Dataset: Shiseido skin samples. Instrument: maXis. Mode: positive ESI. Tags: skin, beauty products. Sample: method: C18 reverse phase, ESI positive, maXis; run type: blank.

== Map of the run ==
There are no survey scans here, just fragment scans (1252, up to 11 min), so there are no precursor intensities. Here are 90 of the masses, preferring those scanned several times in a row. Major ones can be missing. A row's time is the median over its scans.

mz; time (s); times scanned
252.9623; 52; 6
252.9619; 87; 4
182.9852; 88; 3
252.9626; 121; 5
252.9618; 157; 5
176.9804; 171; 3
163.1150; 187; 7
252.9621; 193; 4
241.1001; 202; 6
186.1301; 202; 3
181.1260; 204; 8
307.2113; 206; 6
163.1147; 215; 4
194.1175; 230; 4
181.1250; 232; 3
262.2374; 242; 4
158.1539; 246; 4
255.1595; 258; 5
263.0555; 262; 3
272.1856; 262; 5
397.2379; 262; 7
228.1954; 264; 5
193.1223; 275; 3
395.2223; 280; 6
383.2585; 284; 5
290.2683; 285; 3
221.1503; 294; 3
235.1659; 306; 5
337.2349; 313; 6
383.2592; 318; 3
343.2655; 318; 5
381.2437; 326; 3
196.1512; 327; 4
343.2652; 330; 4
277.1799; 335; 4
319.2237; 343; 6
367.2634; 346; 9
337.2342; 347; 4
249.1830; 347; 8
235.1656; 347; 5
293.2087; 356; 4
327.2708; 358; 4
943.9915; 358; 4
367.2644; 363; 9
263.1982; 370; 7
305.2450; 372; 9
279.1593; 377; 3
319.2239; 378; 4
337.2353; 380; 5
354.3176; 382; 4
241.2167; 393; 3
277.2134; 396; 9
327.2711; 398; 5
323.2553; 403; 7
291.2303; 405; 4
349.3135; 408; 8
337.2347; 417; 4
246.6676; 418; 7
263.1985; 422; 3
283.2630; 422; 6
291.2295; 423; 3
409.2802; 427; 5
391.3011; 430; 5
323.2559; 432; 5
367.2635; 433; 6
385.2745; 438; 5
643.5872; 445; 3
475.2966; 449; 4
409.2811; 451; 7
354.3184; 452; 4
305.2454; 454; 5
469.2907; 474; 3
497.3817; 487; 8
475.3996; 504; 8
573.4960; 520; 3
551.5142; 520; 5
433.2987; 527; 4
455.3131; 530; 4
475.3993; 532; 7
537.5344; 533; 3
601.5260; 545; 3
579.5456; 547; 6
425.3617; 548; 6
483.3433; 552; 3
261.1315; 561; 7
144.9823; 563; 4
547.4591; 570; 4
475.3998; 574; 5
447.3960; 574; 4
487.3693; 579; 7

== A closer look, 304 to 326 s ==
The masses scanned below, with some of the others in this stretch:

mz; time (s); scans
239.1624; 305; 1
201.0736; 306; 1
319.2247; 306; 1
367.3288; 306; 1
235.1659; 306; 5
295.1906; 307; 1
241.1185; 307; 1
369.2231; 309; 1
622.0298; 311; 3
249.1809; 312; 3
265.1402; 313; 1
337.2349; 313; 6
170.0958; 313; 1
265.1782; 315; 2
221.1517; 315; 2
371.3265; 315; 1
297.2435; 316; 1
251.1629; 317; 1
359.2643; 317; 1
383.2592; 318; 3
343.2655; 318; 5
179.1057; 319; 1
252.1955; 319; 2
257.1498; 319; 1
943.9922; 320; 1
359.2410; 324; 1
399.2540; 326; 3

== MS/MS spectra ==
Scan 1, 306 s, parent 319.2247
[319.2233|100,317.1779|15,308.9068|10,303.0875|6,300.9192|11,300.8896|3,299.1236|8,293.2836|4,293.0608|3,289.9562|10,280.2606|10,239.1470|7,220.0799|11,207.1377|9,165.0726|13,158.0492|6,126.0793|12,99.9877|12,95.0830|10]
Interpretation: Best ion formula, uncertain: C18H32NaO3+. This ion alone may not settle the call.

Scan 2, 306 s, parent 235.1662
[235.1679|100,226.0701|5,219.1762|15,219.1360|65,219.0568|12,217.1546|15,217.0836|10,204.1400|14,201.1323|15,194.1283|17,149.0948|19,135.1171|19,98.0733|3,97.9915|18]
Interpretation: Best ion formula, uncertain: C13H24NaO2+. This ion alone may not settle the call.
Peaks:
- 135.1171 = C10H15+
- 217.1546 = C13H22NaO+ loss of H2O
- 219.1360 = C12H20NaO2+ loss of CH4
- 235.1679 = precursor

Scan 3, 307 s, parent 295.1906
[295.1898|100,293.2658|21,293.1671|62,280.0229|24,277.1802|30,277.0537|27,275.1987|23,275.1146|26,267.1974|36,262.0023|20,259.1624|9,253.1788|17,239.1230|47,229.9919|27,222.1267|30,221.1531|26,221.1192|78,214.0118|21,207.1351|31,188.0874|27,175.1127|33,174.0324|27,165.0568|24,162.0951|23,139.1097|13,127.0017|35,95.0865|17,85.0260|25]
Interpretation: Ion C17H27O4+, likely [M+H]+ of C17H26O4; structure open.

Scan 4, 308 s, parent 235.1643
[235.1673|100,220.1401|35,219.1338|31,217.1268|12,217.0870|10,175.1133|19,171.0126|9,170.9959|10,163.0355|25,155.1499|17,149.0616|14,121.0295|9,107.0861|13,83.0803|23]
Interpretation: Best ion formula, uncertain: C13H24NaO2+. This ion alone may not settle the call.

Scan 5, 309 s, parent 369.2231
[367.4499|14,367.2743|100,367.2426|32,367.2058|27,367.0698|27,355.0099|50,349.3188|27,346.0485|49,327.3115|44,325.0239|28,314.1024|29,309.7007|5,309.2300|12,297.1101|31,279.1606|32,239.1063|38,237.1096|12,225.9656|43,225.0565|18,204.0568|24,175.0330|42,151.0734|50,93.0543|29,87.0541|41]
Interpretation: Small ions: 93.0543 C3H9O3+, 87.0541 C3H7N2O+.

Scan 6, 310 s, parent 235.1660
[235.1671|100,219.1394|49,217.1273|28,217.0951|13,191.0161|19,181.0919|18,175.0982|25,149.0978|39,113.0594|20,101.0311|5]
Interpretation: Best ion formula, uncertain: C13H24NaO2+. This ion alone may not settle the call.

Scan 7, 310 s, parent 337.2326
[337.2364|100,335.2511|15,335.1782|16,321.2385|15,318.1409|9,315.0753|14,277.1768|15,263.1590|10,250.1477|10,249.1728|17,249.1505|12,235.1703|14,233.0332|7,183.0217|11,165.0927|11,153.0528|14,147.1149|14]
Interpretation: Best ion formula, uncertain: C18H34NaO4+. This ion alone may not settle the call.

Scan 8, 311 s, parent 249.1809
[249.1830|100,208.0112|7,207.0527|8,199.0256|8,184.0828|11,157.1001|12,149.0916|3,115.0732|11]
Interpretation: Best ion formula, uncertain: C14H26NaO2+. This ion alone may not settle the call.

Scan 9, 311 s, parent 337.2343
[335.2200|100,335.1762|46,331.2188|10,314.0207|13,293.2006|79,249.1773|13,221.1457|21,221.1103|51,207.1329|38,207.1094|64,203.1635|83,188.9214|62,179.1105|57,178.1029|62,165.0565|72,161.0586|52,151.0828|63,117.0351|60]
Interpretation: Best ion formula, uncertain: C18H34NaO4+. This ion alone may not settle the call.

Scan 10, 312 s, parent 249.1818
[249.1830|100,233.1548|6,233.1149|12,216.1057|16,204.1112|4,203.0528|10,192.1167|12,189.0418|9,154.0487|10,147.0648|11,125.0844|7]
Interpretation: Best ion formula, uncertain: C14H26NaO2+. This ion alone may not settle the call.

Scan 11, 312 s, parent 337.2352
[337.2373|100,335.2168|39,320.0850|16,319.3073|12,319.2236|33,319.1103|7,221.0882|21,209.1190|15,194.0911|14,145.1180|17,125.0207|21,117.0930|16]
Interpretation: Ion formula C18H34NaO4+; adduct and structure open. This ion alone may not settle the call.

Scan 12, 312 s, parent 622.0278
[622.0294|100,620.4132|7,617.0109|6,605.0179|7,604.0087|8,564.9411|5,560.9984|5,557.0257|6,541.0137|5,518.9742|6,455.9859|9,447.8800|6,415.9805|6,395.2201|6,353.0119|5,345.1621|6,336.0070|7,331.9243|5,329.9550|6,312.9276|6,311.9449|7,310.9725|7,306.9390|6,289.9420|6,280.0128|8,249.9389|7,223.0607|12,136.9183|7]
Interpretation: No confident match or formula.

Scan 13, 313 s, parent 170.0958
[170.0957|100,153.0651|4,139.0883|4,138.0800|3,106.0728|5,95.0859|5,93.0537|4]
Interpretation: Best ion formula, uncertain: C12H12N+.

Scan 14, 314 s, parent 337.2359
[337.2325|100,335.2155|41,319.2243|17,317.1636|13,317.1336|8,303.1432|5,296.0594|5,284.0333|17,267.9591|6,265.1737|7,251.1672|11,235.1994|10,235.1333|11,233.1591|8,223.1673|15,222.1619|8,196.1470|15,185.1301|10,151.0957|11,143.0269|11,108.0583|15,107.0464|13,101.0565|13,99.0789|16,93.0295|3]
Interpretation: Best ion formula, uncertain: C18H34NaO4+. This ion alone may not settle the call.

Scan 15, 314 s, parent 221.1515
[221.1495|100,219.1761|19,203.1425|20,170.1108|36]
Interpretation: Ion formula C12H22NaO2+; adduct and structure open. This ion alone may not settle the call.

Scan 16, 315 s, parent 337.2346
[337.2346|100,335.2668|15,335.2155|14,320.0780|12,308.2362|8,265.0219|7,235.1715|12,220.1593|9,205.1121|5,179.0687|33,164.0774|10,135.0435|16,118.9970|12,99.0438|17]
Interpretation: Ion formula C18H34NaO4+; adduct and structure open. This ion alone may not settle the call.

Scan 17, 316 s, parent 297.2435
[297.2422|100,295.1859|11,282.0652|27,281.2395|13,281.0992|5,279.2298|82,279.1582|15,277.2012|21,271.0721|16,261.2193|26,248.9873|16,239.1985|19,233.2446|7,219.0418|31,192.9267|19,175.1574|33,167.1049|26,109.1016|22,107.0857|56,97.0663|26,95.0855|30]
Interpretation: Ion C18H33O3+, likely [M+H]+ of C18H32O3; structure open.
Peaks:
- 95.0855 = C7H11+
- 97.0663 = C6H9O+
- 107.0857 = C8H11+ loss of C10H22O3
- 109.1016 = C8H13+ loss of C10H20O3
- 167.1049 = C10H15O2+ loss of C8H18O
- 239.1985 = C15H27O2+ loss of C3H6O
- 261.2193 = C18H29O+ loss of 2 H2O
- 279.2298 = C18H31O2+ loss of H2O
- 297.2422 = precursor

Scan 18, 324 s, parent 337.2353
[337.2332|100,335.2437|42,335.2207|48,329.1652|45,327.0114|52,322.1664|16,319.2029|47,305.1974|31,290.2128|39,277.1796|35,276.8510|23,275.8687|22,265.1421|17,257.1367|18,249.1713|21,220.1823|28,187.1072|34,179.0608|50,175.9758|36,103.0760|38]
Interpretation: Ion formula C18H34NaO4+; adduct and structure open. This ion alone may not settle the call.

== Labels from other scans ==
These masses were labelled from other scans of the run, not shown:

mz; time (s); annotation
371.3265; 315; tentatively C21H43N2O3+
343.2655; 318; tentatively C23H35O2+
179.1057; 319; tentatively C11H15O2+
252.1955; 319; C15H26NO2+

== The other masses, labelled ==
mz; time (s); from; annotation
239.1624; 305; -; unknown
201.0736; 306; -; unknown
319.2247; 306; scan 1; tentatively C18H32NaO3+
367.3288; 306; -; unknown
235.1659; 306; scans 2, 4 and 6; tentatively C13H24NaO2+
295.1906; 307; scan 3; probably C17H26O4 [M+H]+
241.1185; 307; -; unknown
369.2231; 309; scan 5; unknown
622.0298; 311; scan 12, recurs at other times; unknown (perhaps background, or a peak's tail)
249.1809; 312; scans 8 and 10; tentatively C14H26NaO2+
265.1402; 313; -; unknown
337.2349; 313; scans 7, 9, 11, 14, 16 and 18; tentatively C18H34NaO4+
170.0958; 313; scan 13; tentatively C12H12N+
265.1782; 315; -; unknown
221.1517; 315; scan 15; probably C12H22NaO2+
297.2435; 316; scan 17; probably C18H32O3 [M+H]+
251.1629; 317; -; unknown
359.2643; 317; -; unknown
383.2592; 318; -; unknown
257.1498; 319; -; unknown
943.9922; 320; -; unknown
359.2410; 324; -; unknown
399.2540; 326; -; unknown